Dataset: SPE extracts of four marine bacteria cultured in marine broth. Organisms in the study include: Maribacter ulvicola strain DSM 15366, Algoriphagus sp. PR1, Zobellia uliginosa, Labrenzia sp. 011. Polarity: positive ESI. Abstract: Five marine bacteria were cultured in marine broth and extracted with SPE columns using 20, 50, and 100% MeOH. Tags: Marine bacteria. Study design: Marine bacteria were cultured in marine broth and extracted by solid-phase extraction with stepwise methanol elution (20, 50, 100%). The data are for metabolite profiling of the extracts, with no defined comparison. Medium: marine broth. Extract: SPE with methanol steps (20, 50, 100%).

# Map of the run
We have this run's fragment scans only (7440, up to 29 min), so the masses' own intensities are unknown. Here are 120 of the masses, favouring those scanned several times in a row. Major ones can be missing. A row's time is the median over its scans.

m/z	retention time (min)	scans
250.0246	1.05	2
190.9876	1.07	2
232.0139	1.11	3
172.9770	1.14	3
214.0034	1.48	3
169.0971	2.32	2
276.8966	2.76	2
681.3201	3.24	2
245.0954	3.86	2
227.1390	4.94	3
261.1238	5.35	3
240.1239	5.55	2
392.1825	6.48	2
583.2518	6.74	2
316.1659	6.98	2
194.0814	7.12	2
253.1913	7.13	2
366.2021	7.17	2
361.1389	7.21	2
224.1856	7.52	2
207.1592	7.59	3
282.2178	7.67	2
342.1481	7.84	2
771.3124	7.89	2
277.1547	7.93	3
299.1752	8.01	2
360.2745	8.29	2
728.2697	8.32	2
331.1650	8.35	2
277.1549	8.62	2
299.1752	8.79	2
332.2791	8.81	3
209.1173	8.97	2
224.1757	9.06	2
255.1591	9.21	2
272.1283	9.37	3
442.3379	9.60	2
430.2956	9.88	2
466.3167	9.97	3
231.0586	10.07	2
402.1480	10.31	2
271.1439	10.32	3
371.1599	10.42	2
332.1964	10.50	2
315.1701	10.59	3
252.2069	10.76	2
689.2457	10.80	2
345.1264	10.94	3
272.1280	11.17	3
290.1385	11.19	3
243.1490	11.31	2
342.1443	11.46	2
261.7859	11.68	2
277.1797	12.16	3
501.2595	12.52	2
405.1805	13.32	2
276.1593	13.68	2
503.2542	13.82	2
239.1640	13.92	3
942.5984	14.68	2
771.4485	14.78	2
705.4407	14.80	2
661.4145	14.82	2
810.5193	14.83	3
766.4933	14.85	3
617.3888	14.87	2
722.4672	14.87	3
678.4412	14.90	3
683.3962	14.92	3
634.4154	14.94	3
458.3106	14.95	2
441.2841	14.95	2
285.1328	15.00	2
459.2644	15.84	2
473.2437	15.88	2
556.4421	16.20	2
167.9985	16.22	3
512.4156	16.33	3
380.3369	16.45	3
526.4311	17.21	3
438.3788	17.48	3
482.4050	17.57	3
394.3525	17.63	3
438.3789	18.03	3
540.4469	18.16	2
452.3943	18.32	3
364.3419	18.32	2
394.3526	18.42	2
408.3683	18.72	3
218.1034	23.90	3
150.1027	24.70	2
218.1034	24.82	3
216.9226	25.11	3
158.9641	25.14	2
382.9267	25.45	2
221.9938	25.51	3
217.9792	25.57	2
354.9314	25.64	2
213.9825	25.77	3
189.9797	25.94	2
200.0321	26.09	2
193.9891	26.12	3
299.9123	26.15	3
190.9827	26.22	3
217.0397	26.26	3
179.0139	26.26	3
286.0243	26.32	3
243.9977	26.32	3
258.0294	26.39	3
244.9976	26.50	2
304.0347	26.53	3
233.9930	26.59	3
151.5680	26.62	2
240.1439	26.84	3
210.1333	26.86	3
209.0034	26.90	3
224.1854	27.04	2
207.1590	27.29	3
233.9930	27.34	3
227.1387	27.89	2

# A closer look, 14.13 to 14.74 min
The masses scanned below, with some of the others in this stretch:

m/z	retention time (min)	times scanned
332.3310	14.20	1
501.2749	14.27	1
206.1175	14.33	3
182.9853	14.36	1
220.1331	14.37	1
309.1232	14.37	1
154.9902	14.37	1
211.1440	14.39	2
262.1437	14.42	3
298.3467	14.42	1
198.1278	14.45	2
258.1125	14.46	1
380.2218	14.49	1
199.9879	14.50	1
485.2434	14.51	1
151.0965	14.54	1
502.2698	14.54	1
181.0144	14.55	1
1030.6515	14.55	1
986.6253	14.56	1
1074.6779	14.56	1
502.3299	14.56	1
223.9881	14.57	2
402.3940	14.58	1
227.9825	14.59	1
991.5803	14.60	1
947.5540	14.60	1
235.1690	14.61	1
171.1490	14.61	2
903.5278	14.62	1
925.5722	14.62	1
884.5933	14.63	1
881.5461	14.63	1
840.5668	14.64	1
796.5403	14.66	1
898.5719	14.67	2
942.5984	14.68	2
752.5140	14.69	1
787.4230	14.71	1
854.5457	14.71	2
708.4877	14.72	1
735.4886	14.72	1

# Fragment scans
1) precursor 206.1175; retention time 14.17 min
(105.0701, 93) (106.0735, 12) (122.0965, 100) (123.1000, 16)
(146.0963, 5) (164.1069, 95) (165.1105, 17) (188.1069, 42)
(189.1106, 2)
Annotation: Ion C12H16NO2+, likely [M+H]+ of C12H15NO2; structure open.
Assigned peaks:
  105.0701 C8H9+
  122.0965 C8H12N+
  146.0963 C10H12N+
  164.1069 C10H14NO+
  188.1069 C12H14NO+

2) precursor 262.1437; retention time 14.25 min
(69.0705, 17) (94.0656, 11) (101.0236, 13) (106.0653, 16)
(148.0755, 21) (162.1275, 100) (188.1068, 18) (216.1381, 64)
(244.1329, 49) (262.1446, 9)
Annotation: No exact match. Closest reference: 3-[N-(4-methylphenyl)carbamoyl]propanoic acid, Cc1ccc(NC(=O)CCC(=O)O)cc1 ([M+H]+ 208.0968), shifted by +54.0470 (+C4H6). So [M+H]+ of C15H19NO3. The formula is firmer than the structure.
Assigned peaks:
  101.0236 C4H5O3+
  106.0653 C7H8N+
  162.1275 C11H16N+
  188.1068 C12H14NO+
  216.1381 C14H18NO+
  244.1329 C15H18NO2+
  262.1446 C15H20NO3+ (precursor)

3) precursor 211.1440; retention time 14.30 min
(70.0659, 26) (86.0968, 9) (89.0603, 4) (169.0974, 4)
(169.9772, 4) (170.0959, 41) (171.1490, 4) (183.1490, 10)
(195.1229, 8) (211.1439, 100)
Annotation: Composition C11H19N2O2+; not identified further.

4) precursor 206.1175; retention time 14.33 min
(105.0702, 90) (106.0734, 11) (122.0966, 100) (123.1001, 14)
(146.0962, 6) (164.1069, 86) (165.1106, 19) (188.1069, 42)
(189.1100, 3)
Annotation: Ion C12H16NO2+, likely [M+H]+ of C12H15NO2; structure open.
Assigned peaks:
  105.0702 C8H9+
  122.0966 C8H12N+
  146.0962 C10H12N+
  164.1069 C10H14NO+
  188.1069 C12H14NO+

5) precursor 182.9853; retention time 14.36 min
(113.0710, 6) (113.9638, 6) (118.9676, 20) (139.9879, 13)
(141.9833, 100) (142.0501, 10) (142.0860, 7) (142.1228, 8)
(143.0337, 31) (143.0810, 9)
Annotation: No formula scored well. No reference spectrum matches.

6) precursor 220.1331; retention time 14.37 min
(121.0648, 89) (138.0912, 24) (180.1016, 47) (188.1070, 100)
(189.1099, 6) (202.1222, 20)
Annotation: Composition C13H18NO2+; not identified further.
Assigned peaks:
  121.0648 C8H9O+
  138.0912 C8H12NO+
  180.1016 C10H14NO2+
  188.1070 C12H14NO+
  202.1222 C13H16NO+

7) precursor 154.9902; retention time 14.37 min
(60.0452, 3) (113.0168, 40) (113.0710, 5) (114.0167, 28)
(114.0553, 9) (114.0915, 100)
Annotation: No formula scored well. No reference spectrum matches.

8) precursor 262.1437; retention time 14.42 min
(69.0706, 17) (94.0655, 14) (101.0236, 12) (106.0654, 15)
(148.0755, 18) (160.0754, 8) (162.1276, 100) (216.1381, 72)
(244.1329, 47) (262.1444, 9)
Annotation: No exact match. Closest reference: 3-[N-(4-methylphenyl)carbamoyl]propanoic acid, Cc1ccc(NC(=O)CCC(=O)O)cc1 ([M+H]+ 208.0968), shifted by +54.0470 (+C4H6). Likely C15H19NO3, observed as [M+H]+. Treat the relationship as a lead only.
Assigned peaks:
  101.0236 C4H5O3+
  106.0654 C7H8N+
  162.1276 C11H16N+
  216.1381 C14H18NO+
  244.1329 C15H18NO2+
  262.1444 C15H20NO3+ (precursor)

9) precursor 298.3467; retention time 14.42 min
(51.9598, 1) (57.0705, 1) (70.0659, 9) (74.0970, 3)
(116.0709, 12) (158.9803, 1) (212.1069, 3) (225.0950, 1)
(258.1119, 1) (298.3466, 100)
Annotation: Composition C20H44N+; not identified further.

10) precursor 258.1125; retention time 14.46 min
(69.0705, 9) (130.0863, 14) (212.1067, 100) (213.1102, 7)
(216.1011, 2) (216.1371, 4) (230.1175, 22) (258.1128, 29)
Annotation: Composition C15H16NO3+; not identified further.
Possible structures for C15H15NO3 [M+H]+ (probability):
  CC1(C)CCn2cc(C(=O)C(=O)O)c3cccc1c32: 4%
  tolmetin, Cc1ccc(C(=O)c2ccc(CC(=O)O)n2C)cc1: 4%
  CC1(C)CCc2cccc3c(C(=O)C(=O)O)cn1c23: 4%
  something else: 88%
Assigned peaks:
  69.0705 C5H9+
  212.1067 C14H14NO+
  230.1175 C14H16NO2+
  258.1128 C15H16NO3+ (precursor)

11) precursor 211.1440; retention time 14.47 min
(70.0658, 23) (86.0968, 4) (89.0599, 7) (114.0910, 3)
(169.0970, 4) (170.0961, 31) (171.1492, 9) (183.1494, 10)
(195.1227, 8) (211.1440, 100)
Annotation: Composition C11H19N2O2+; not identified further. Class: Carboxylic acids and derivatives.
Assigned peaks:
  70.0658 C4H8N+
  86.0968 C5H12N+
  114.0910 C6H12NO+
  169.0970 C8H13N2O2+
  183.1494 C10H19N2O+
  211.1440 C11H19N2O2+ (precursor)

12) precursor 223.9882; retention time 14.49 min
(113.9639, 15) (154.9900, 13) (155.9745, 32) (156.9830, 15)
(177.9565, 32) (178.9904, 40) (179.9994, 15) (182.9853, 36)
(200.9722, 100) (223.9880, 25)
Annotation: Likely inorganic or metal-containing ion.

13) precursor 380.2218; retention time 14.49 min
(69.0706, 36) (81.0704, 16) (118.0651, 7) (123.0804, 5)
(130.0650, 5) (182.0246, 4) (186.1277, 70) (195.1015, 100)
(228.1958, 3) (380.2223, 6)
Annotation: Tentative composition C24H30NO3+.
Assigned peaks:
  69.0706 C5H9+
  81.0704 C6H9+
  118.0651 C8H8N+
  123.0804 C8H11O+
  130.0650 C9H8N+
  186.1277 C13H16N+
  195.1015 C11H15O3+
  380.2223 C24H30NO3+ (precursor)

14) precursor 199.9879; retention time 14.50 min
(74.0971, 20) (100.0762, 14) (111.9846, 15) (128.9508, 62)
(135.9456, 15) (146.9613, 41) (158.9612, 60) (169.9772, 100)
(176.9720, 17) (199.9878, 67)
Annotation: Likely iron adduct ion: FeC5H8N2O3+.

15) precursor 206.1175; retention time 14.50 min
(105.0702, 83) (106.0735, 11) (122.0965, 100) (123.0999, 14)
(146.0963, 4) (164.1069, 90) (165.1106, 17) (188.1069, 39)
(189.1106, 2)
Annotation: Ion C12H16NO2+, likely [M+H]+ of C12H15NO2; structure open.
Assigned peaks:
  105.0702 C8H9+
  122.0965 C8H12N+
  146.0963 C10H12N+
  164.1069 C10H14NO+
  188.1069 C12H14NO+

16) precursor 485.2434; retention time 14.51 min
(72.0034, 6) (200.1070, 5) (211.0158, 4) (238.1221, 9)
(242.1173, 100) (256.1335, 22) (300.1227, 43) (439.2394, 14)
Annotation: Tentative composition C30H33N2O4+.
Assigned peaks:
  200.1070 C13H14NO+
  238.1221 C16H16NO+
  242.1173 C15H16NO2+
  256.1335 C16H18NO2+
  300.1227 C17H18NO4+
  439.2394 C29H31N2O2+

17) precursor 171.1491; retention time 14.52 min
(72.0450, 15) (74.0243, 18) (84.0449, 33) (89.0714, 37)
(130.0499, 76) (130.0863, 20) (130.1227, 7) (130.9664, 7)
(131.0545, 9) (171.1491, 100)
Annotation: Tentative composition C9H19N2O+. A better scan would help confirm this.

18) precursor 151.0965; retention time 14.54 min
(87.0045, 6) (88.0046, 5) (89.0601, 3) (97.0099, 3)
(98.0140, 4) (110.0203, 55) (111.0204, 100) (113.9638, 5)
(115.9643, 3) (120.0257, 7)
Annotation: Tentative composition C6H15O4+. Much of the strong signal is not assigned to this ion.

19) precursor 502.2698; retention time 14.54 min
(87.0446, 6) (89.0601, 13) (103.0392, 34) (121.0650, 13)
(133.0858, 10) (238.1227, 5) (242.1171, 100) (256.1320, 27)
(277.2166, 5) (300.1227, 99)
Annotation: Low-mass fragments fit 121.0650 C8H9O+, 103.0392 C4H7O3+, 89.0601 C4H9O2+, 87.0446 C4H7O2+. No formula scored well. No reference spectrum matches.

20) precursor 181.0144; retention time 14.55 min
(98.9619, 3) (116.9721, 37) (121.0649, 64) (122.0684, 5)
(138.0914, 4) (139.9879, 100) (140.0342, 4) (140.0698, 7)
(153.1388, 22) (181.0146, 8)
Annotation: No formula scored well. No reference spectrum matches.

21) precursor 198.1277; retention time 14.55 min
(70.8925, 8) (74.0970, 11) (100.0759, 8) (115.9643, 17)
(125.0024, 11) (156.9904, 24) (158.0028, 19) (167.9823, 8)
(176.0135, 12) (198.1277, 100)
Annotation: Low-mass fragments fit 74.0970 C4H12N+. No formula scored well. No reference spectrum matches.

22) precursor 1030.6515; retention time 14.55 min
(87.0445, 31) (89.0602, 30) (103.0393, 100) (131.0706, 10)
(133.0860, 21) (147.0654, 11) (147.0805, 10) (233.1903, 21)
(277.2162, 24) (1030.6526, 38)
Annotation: Low-mass fragments fit 133.0860 C6H13O3+, 131.0706 C6H11O3+, 103.0393 C4H7O3+, 89.0602 C4H9O2+, 87.0445 C4H7O2+. No formula scored well. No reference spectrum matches.

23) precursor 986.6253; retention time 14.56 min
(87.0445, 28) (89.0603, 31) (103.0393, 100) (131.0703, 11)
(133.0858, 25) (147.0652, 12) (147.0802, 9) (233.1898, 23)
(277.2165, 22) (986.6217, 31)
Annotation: Low-mass fragments fit 131.0703 C6H11O3+, 103.0393 C4H7O3+, 89.0603 C4H9O2+, 87.0445 C4H7O2+. No formula scored well. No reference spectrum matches.

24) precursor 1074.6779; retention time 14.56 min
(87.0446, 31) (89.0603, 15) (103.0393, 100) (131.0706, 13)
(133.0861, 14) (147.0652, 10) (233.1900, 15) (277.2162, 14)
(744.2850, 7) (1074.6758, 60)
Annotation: Low-mass fragments fit 133.0861 C6H13O3+, 131.0706 C6H11O3+, 103.0393 C4H7O3+, 89.0603 C4H9O2+, 87.0446 C4H7O2+. No formula scored well. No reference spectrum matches.

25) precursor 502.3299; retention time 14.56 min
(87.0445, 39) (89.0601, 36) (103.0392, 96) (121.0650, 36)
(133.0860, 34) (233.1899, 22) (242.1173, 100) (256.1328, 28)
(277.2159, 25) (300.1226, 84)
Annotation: Low-mass fragments fit 121.0650 C8H9O+, 103.0392 C4H7O3+, 89.0601 C4H9O2+, 87.0445 C4H7O2+. No formula scored well. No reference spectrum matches.

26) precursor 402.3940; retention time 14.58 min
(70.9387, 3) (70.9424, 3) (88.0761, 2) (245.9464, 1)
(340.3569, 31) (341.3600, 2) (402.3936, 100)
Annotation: Tentatively 2-[2-(2-hydroxyethoxy)ethyl-octadecylamino]ethanol, CCCCCCCCCCCCCCCCCCN(CCO)CCOCCO or a related isomer (C24H51NO3, [M+H]+). Class: Organonitrogen compounds.
Assigned peaks:
  88.0761 C4H10NO+
  340.3569 C22H46NO+
  402.3936 C24H52NO3+ (precursor)

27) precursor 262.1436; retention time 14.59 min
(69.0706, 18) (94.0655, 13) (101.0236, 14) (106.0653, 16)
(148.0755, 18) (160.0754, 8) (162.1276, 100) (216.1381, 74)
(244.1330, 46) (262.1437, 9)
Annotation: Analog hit: 3-[N-(4-methylphenyl)carbamoyl]propanoic acid | Cc1ccc(NC(=O)CCC(=O)O)cc1 | [M+H]+ | delta +54.0470 | +C4H6. So [M+H]+ of C15H19NO3. The scaffold is a hypothesis.
Assigned peaks:
  101.0236 C4H5O3+
  106.0653 C7H8N+
  162.1276 C11H16N+
  216.1381 C14H18NO+
  244.1330 C15H18NO2+
  262.1437 C15H20NO3+ (precursor)

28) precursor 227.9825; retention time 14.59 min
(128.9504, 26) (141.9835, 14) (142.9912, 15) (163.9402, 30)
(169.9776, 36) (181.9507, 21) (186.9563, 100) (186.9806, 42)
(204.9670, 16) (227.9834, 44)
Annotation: Likely inorganic or metal-containing ion.

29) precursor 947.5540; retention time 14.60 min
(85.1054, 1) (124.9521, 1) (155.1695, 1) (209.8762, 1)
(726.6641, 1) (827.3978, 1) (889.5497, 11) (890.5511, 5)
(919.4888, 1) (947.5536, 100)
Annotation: Ion C46H84NaO18+, likely [M+Na]+ of C46H84O18; structure open. This ion alone may not settle the call.

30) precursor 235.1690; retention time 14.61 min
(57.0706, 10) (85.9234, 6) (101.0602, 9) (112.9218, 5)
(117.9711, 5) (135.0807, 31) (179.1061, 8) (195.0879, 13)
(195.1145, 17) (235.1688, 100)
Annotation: Tentative composition C15H23O2+.
Possible structures for C15H22O2 [M+H]+ (probability):
  3-(4-tert-butyl-5-hydroxy-2-methylphenyl)butanal, Cc1cc(C(C)(C)C)c(O)cc1C(C)CC=O: 11%
  3-(3-tert-butyl-2-hydroxy-5-methylphenyl)butanal, Cc1cc(C(C)CC=O)c(O)c(C(C)(C)C)c1: 4%
  something else: 85%
Assigned peaks:
  57.0706 C4H9+
  101.0602 C5H9O2+
  135.0807 C9H11O+
  179.1061 C11H15O2+
  235.1688 C15H23O2+ (precursor)

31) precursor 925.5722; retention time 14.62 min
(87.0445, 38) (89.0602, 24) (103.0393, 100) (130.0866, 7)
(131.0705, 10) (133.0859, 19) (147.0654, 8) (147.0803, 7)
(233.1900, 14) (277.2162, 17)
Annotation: Appears at about the same time as scan 29, and together they fit one molecule, C46H84O18, as [M+Na]+ there and [M+H]+ here. That would make the ion C46H85O18+.
Assigned peaks:
  87.0445 C4H7O2+
  89.0602 C4H9O2+
  103.0393 C4H7O3+
  131.0705 C6H11O3+
  133.0859 C6H13O3+
  147.0654 C6H11O4+
  147.0803 C10H11O+
  233.1900 C16H25O+
  277.2162 C18H29O2+

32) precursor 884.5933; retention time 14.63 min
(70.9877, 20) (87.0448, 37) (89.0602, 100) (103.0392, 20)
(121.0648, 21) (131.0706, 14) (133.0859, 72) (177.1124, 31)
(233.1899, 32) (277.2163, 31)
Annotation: Tentatively CC(C)(C)CC(C)(C)c1ccc(OCCOCCOCCOCCOCCOCCOCCOCCOCCOCCOCCOCCOCCOCCOCCO)cc1 (C44H82O16, [M+NH4]+).
Possible structures for C44H82O16 [M+NH4]+ (probability):
  CC(C)(C)CC(C)(C)c1ccc(OCCOCCOCCOCCOCCOCCOCCOCCOCCOCCOCCOCCOCCOCCOCCO)cc1: 54%
  something else: 46%
Assigned peaks:
  87.0448 C4H7O2+
  89.0602 C4H9O2+
  103.0392 C4H7O3+
  121.0648 C8H9O+
  131.0706 C6H11O3+
  133.0859 C6H13O3+
  177.1124 C8H17O4+
  233.1899 C16H25O+
  277.2163 C18H29O2+

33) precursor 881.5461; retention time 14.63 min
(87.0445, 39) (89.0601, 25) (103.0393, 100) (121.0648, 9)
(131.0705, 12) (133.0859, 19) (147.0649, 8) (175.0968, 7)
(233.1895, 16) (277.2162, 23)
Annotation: Low-mass fragments fit 131.0705 C6H11O3+, 103.0393 C4H7O3+, 89.0601 C4H9O2+, 87.0445 C4H7O2+. No formula scored well. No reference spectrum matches.

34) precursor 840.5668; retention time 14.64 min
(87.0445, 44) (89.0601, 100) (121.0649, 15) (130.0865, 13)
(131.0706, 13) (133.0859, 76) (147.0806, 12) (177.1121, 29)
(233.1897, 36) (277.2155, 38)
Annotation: Ion C42H82NO15+, likely [M+NH4]+ of C42H78O15; structure open.
Assigned peaks:
  87.0445 C4H7O2+
  89.0601 C4H9O2+
  121.0649 C8H9O+
  131.0706 C6H11O3+
  133.0859 C6H13O3+
  147.0806 C10H11O+
  177.1121 C8H17O4+
  233.1897 C16H25O+
  277.2155 C18H29O2+

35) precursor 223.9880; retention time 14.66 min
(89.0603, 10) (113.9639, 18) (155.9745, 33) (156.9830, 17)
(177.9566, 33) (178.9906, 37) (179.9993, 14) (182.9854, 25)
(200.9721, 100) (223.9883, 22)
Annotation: Likely inorganic or metal-containing ion.

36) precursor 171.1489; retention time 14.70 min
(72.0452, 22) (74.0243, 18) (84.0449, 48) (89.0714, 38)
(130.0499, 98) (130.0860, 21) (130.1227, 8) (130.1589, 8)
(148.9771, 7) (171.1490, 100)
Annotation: Tentative composition C9H19N2O+.

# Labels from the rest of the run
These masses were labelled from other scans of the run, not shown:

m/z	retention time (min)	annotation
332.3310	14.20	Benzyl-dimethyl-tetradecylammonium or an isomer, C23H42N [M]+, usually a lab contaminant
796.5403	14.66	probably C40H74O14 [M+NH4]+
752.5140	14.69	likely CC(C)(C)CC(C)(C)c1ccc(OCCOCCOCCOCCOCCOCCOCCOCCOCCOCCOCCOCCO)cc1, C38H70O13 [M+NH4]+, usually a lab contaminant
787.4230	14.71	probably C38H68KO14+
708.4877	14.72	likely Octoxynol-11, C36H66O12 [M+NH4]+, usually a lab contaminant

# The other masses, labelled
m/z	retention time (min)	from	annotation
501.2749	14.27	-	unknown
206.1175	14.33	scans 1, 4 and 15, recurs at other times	probably C12H15NO2 [M+H]+ (perhaps background, or a peak's tail)
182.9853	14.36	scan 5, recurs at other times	unknown (perhaps background, or a peak's tail)
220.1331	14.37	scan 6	C13H18NO2+
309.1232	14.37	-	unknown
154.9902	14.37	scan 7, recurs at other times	unknown (perhaps background, or a peak's tail)
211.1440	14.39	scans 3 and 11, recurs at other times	probably C11H19N2O2+ (perhaps background, or a peak's tail)
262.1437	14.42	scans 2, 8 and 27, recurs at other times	probably C15H19NO3 [M+H]+ (perhaps background, or a peak's tail)
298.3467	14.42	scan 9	probably C20H44N+
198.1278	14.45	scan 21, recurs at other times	unknown (perhaps background, or a peak's tail)
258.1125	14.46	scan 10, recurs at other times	C15H16NO3+ (perhaps background, or a peak's tail)
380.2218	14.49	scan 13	tentatively C24H30NO3+
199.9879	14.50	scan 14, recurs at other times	probably an iron adduct ion (perhaps background, or a peak's tail)
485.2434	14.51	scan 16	tentatively C30H33N2O4+
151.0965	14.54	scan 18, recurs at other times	tentatively C6H15O4+ (the spectrum may be mixed) (perhaps background, or a peak's tail)
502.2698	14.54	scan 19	unknown
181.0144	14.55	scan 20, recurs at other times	unknown (perhaps background, or a peak's tail)
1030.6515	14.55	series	probably an ethoxylated polymer, in a series 44.026 Da apart in neutral mass
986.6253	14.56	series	probably an ethoxylated polymer, in a series 44.026 Da apart in neutral mass
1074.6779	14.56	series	probably an ethoxylated polymer, in a series 44.026 Da apart in neutral mass
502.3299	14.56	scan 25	unknown
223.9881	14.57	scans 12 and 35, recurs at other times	probably an inorganic or metal-containing ion (perhaps background, or a peak's tail)
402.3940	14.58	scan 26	tentatively 2-[2-(2-hydroxyethoxy)ethyl-octadecylamino]ethanol or an isomer, C24H51NO3 [M+H]+, usually a lab contaminant
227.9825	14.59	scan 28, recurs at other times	probably an inorganic or metal-containing ion (perhaps background, or a peak's tail)
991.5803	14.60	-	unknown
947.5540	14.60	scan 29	probably C46H84O18 [M+Na]+
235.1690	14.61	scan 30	tentatively C15H23O2+
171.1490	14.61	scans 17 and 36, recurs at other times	tentatively C9H19N2O+ (perhaps background, or a peak's tail)
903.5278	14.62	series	probably an ethoxylated polymer, in a series 44.026 Da apart in neutral mass
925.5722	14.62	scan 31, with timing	probably [M+H]+ of the molecule that gives 947.5540 (C46H84O18)
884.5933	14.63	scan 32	tentatively CC(C)(C)CC(C)(C)c1ccc(OCCOCCOCCOCCOCCOCCOCCOCCOCCOCCOCCOCCOCCOCCOCCO)cc1, C44H82O16 [M+NH4]+, usually a lab contaminant
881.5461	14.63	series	probably an ethoxylated polymer, in a series 44.026 Da apart in neutral mass
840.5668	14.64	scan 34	probably C42H78O15 [M+NH4]+
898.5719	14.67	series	probably an ethoxylated polymer, in a series 44.026 Da apart in neutral mass
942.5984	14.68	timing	probably [M+NH4]+ of the molecule that gives 947.5540 (C46H84O18)
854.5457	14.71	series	probably an ethoxylated polymer, in a series 44.026 Da apart in neutral mass
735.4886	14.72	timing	probably [M+H]+ of the molecule that gives 752.5140 (C38H70O13), usually a lab contaminant

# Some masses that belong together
- At 14.60 min, 3 masses probably come from one molecule, C46H84O18: 947.5540 [M+Na]+, 925.5722 [M+H]+ and 942.5984 [M+NH4]+.
- At 14.69 min, 2 masses probably come from one molecule, likely CC(C)(C)CC(C)(C)c1ccc(OCCOCCOCCOCCOCCOCCOCCOCCOCCOCCOCCOCCO)cc1 (C38H70O13), usually a lab contaminant: 752.5140 [M+NH4]+ and 735.4886 [M+H]+.